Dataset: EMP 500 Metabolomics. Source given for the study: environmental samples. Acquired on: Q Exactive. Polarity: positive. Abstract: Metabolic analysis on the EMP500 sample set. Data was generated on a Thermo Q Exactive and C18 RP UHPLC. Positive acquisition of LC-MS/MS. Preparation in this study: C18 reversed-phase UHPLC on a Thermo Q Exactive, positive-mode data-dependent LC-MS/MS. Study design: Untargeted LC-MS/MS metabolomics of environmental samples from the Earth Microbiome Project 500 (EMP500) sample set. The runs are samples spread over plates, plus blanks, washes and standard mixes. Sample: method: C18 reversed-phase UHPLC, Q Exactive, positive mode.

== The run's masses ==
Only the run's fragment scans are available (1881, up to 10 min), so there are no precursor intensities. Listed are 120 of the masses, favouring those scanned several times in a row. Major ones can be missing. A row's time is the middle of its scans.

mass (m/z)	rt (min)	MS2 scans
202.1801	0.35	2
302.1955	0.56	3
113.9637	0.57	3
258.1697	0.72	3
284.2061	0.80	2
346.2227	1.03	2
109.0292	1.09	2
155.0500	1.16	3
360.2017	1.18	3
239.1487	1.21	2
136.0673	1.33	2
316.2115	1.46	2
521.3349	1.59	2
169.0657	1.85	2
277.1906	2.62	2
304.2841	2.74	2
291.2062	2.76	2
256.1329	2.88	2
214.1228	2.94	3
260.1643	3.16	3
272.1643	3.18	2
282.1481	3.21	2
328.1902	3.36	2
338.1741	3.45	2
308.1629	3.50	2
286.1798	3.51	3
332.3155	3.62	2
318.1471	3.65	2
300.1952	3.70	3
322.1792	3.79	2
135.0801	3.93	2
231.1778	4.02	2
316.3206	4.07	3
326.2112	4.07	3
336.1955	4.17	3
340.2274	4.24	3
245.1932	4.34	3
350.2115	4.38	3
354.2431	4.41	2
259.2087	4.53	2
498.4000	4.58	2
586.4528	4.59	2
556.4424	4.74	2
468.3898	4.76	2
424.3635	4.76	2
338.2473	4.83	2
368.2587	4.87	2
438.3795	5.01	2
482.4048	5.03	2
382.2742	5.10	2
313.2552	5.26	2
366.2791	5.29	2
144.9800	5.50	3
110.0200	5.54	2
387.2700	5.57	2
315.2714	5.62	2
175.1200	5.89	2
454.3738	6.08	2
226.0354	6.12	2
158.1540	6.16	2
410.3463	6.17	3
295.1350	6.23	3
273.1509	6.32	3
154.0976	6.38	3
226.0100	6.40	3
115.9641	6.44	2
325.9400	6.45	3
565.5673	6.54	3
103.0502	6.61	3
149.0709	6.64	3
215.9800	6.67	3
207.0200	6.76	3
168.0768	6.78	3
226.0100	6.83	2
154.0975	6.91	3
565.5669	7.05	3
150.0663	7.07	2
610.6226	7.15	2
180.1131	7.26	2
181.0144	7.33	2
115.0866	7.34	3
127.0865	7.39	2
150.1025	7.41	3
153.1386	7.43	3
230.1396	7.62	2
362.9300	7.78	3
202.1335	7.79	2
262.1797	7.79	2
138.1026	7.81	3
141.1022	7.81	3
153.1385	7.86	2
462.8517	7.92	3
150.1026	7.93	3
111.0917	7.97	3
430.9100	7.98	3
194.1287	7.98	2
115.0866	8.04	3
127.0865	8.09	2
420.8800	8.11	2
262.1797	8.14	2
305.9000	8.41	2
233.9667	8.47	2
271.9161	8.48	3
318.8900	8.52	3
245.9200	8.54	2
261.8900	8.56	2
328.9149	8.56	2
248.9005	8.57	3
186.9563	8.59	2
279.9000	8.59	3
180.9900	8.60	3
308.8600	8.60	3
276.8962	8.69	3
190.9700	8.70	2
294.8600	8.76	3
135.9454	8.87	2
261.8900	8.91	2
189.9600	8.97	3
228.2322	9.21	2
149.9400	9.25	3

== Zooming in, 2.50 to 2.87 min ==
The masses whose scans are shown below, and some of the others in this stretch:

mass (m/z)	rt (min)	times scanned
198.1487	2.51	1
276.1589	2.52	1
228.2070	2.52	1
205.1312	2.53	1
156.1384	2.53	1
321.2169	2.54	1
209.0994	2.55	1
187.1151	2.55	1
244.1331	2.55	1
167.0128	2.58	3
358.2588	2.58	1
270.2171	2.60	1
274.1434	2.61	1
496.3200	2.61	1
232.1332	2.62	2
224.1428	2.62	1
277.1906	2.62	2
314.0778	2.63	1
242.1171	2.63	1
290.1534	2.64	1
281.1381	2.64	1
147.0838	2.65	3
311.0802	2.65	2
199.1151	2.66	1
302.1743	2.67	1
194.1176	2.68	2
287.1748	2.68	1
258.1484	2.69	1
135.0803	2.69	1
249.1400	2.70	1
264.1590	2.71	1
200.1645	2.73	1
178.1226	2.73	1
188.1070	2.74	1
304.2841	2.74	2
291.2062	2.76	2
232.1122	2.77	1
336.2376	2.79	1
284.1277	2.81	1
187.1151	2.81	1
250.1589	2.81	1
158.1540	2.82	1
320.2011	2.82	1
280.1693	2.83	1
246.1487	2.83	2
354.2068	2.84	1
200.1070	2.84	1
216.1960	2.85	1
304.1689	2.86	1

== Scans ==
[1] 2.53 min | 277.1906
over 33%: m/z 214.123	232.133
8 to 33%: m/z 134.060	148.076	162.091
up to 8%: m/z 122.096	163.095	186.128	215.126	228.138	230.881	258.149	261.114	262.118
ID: Neutral losses: C2H7N to 232.133. Candidate ion formulas, none certain: C16H25N2O2+, score 0.35.

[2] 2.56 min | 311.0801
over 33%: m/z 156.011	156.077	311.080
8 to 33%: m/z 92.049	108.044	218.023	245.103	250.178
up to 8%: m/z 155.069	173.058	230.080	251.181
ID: Fragment formulas: 245.103 C12H13N4O2+, 156.077 C6H10N3O2+, 156.011 C6H6NO2S+, 108.044 C6H6NO+. [M+H]+ of Sulfadimethoxine (C12H14N4O4S); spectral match. COc1cc(NS(=O)(=O)c2ccc(N)cc2)nc(OC)n1 Alternative with the same formula: Sulfadoxine (COc1ncnc(NS(=O)(=O)c2ccc(N)cc2)c1OC). Class: Benzene and substituted derivatives.

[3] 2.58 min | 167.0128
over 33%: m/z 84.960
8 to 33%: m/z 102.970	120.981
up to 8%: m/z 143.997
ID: Probably not a sample metabolite as such: calcium adduct ion, CaC5H7N2O2+.

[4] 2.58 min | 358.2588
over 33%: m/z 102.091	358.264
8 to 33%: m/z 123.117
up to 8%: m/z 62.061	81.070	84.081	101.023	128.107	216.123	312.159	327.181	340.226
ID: Assigned ions: 123.117 C9H15+, 102.091 C5H12NO+. Tentative composition C19H36NO5+.
Structure candidates for C19H35NO5 [M+H]+, most likely first:
- CCCCOC(=O)CCC(=O)OC1CC(C)(C)N(CCO)C(C)(C)C1 (in silico) 0.12
- other 0.88

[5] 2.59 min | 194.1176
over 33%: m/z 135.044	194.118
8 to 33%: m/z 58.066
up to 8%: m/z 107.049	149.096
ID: Neutral losses: CH3NO to 149.096, C3H9N to 135.044. Fragments: 149.096 C10H13O+, 135.044 C8H7O2+, 58.066 C3H8N+. Likely formula C11H16NO2 ([M]+, ion C11H16NO2+).
Structure candidates for C11H16NO2 [M]+, most likely first:
- (4-carboxyphenyl)methyl-trimethylazanium, C[N+](C)(C)Cc1ccc(C(=O)O)cc1 0.57
- (3-carboxyphenyl)methyl-trimethylazanium, C[N+](C)(C)Cc1cccc(C(=O)O)c1 0.06
- other 0.37

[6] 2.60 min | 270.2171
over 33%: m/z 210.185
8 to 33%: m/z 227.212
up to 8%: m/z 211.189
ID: Neutral losses: HNCO to 227.212. Fragments: 227.212 C13H27N2O+, 210.185 C13H24NO+. Likely formula C14H27N3O2 ([M+H]+, ion C14H28N3O2+).

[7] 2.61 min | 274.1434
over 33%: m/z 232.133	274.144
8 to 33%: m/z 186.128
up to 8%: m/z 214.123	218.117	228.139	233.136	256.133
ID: Fragments: 256.133 C16H18NO2+, 232.133 C14H18NO2+, 228.139 C15H18NO+, 218.117 C13H16NO2+, 214.123 C14H16NO+, 186.128 C13H16N+. Likely formula C16H19NO3 ([M+H]+, ion C16H20NO3+).

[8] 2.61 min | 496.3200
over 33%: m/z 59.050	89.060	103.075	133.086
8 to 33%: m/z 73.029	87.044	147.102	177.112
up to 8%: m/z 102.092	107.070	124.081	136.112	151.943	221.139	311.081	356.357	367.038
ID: Low-mass fragments fit 102.092 C5H12NO+, 89.060 C4H9O2+, 87.044 C4H7O2+, 73.029 C3H5O2+, 59.050 C3H7O+.

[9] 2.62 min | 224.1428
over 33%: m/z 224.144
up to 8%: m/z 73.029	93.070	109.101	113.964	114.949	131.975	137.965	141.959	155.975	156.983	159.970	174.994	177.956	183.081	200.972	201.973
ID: Low-mass fragments fit 109.101 C8H13+, 93.070 C7H9+.

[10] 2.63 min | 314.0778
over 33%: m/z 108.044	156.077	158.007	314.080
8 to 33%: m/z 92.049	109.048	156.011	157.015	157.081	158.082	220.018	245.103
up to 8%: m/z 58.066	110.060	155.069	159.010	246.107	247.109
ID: Low-mass fragments fit 158.082 C7H12NO3+, 92.049 C6H6N+, 58.066 C3H8N+.

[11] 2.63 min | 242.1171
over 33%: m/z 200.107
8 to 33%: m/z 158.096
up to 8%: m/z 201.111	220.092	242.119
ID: Fragment formulas: 200.107 C13H14NO+, 158.096 C11H12N+. Likely formula C15H15NO2 ([M+H]+, ion C15H16NO2+).

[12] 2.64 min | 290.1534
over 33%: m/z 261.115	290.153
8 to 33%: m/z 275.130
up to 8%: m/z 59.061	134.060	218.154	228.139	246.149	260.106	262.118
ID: Fragment formulas: 260.106 C18H14NO+, 134.060 C8H8NO+. C20H20NO+ fits the precursor's mass; [M+H]+ of C20H19NO. Structure not assigned.

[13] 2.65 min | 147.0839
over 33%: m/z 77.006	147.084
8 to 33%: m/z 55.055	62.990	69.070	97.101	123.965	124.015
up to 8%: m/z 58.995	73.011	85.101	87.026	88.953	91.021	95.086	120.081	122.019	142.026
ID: Neutral losses: C4H8 to 91.021. Candidate ion formulas, none certain: C7H15OS+, score 0.51. If right, neutral C7H14OS, [M+H]+. If C7H15OS+: peaks explained: 97.101 C7H13+, 95.086 C7H11+, 77.006 C2H5OS+, 69.070 C5H9+, 62.990 CH3OS+, 55.055 C4H7+.

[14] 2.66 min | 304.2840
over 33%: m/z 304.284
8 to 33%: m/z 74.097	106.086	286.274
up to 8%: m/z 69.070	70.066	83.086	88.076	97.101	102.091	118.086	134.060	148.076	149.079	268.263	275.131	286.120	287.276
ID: Fragments: 286.274 C17H36NO2+, 74.097 C4H12N+. Likely formula C17H37NO3 ([M+H]+, ion C17H38NO3+). Likely class: Organonitrogen compounds.
Structure candidates for C17H37NO3 [M+H]+, most likely first:
- CCCCCCCCCCCC(O)CN(CCO)CCO (in silico) 0.14
- CCCCCCCCCC(O)CCCN(CCO)CCO (in silico) 0.03
- other 0.83

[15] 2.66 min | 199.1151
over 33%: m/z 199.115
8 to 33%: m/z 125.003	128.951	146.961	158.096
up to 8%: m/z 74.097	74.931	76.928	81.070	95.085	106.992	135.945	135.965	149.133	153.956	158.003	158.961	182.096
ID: The ion is C11H19OS+. This scan alone may not settle the call.

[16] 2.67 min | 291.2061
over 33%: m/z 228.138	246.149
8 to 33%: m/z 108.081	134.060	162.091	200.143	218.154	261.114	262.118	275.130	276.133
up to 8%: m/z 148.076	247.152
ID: Neutral losses: C2H7N to 246.149, C3H9NO2 to 200.143. Assigned product ions: 246.149 C15H20NO2+, 228.138 C15H18NO+, 218.154 C14H20NO+, 200.143 C14H18N+, 162.091 C10H12NO+, 134.060 C8H8NO+. Tentative composition C17H27N2O2+.

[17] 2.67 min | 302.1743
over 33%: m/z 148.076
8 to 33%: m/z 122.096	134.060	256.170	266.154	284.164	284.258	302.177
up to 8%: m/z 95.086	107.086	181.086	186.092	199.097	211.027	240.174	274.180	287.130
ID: Assigned ions: 148.076 C9H10NO+, 122.096 C8H12N+. Likely formula C18H23NO3 ([M+H]+, ion C18H24NO3+).

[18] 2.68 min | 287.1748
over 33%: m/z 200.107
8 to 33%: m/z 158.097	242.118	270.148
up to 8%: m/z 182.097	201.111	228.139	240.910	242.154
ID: The ion is C17H23N2O2+.

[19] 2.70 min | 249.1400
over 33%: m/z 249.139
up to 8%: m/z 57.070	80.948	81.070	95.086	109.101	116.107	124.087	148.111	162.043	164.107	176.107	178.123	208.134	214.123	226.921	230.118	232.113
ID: Neutral losses: NH3 to 232.113. Low-mass fragments fit 109.101 C8H13+, 95.086 C7H11+, 81.070 C6H9+, 57.070 C4H9+.

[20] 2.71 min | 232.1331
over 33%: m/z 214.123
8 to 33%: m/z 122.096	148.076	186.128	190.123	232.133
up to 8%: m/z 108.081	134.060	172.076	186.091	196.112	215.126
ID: Assigned ions: 214.123 C14H16NO+, 190.123 C12H16NO+, 186.128 C13H16N+, 148.076 C9H10NO+. The ion is C14H18NO2+.

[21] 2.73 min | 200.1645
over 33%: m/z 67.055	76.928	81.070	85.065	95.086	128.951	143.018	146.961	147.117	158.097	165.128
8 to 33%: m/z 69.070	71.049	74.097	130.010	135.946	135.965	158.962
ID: Peaks explained: 95.086 C7H11+, 85.065 C5H9O+, 81.070 C6H9+. The ion is C11H22NO2+.
Structure candidates for C11H21NO2 [M+H]+, most likely first:
- 10-oxoundecanamide, CC(=O)CCCCCCCCC(N)=O 0.13
- 11-oxoundecanamide, NC(=O)CCCCCCCCCC=O 0.08
- other 0.79

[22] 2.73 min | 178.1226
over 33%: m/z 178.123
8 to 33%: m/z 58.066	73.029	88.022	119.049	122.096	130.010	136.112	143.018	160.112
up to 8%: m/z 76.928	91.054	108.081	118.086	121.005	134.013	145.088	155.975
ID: Assigned ions: 160.112 C11H14N+, 136.112 C9H14N+, 122.096 C8H12N+, 119.049 C8H7O+, 91.054 C7H7+, 58.066 C3H8N+. Likely formula C11H15NO ([M+H]+, ion C11H16NO+).
Structure candidates for C11H15NO [M+H]+, most likely first:
- Mephedrone, CNC(C)C(=O)c1ccc(C)cc1 0.24
- other 0.76

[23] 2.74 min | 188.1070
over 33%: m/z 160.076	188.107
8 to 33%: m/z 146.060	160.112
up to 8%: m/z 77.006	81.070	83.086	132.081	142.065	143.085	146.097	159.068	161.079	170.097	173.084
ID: Fragments: 170.097 C12H12N+, 160.112 C11H14N+, 160.076 C10H10NO+, 146.060 C9H8NO+, 132.081 C9H10N+, 81.070 C6H9+. Likely formula C12H13NO ([M+H]+, ion C12H14NO+).

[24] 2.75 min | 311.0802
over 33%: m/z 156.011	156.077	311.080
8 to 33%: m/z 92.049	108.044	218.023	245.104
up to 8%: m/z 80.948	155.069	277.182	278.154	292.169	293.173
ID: Peaks explained: 245.104 C12H13N4O2+, 218.023 C6H8N3O4S+, 156.077 C6H10N3O2+, 156.011 C6H6NO2S+, 108.044 C6H6NO+, 92.049 C6H6N+. [M+H]+, C12H14N4O4S, COc1cc(NS(=O)(=O)c2ccc(N)cc2)nc(OC)n1, Sulfadimethoxine [level 2] Alternative with the same formula: Sulfadoxine (COc1ncnc(NS(=O)(=O)c2ccc(N)cc2)c1OC). Compound class: Benzenoids / Benzene and substituted derivatives.

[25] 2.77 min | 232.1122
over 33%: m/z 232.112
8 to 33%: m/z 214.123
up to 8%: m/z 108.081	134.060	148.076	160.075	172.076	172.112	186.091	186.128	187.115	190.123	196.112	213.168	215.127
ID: Low-mass fragments fit 108.081 C7H10N+.

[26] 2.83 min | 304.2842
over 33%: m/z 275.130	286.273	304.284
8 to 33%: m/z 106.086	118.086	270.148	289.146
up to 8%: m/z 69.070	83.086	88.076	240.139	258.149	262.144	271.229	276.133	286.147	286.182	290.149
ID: Neutral losses: H2O to 286.273. Assigned product ions: 286.273 C17H36NO2+, 118.086 C5H12NO2+. Tentative composition C17H38NO3+.

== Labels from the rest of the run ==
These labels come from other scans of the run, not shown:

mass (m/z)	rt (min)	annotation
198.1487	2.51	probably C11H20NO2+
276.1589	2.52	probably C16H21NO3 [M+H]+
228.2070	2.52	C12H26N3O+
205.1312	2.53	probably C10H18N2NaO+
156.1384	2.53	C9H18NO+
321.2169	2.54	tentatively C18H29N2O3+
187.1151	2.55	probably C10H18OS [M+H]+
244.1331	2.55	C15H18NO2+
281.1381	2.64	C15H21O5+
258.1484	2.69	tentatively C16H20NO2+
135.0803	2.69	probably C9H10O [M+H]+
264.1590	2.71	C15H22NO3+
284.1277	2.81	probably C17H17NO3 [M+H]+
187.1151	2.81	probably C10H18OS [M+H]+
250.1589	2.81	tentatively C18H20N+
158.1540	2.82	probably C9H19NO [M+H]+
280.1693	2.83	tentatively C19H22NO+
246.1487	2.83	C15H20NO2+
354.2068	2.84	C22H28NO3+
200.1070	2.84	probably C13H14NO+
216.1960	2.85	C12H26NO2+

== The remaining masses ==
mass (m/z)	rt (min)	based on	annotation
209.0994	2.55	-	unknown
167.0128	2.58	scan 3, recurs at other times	probably a calcium adduct ion (perhaps background, or a peak's tail)
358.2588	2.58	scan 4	tentatively C19H36NO5+
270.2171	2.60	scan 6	probably C14H27N3O2 [M+H]+
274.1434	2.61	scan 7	probably C16H19NO3 [M+H]+
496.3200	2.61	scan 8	unknown
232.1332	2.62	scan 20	C14H18NO2+
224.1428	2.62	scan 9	unknown
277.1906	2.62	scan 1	unknown
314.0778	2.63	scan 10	unknown
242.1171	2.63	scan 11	probably C15H15NO2 [M+H]+
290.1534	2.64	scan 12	probably C20H19NO [M+H]+
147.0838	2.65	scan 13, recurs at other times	unknown (perhaps background, or a peak's tail)
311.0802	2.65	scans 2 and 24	putatively Sulfadimethoxine or an isomer, C12H14N4O4S [M+H]+, often an added standard
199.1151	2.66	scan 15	probably C11H19OS+
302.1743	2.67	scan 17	probably C18H23NO3 [M+H]+
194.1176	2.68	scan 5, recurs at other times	probably C11H16NO2 [M]+ (perhaps background, or a peak's tail)
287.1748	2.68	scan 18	C17H23N2O2+
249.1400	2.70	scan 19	unknown
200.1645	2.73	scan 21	C11H22NO2+
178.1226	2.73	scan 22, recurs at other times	probably C11H15NO [M+H]+ (perhaps background, or a peak's tail)
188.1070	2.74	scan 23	probably C12H13NO [M+H]+
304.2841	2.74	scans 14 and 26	probably C17H37NO3 [M+H]+
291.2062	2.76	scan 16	tentatively C17H27N2O2+
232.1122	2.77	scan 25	unknown
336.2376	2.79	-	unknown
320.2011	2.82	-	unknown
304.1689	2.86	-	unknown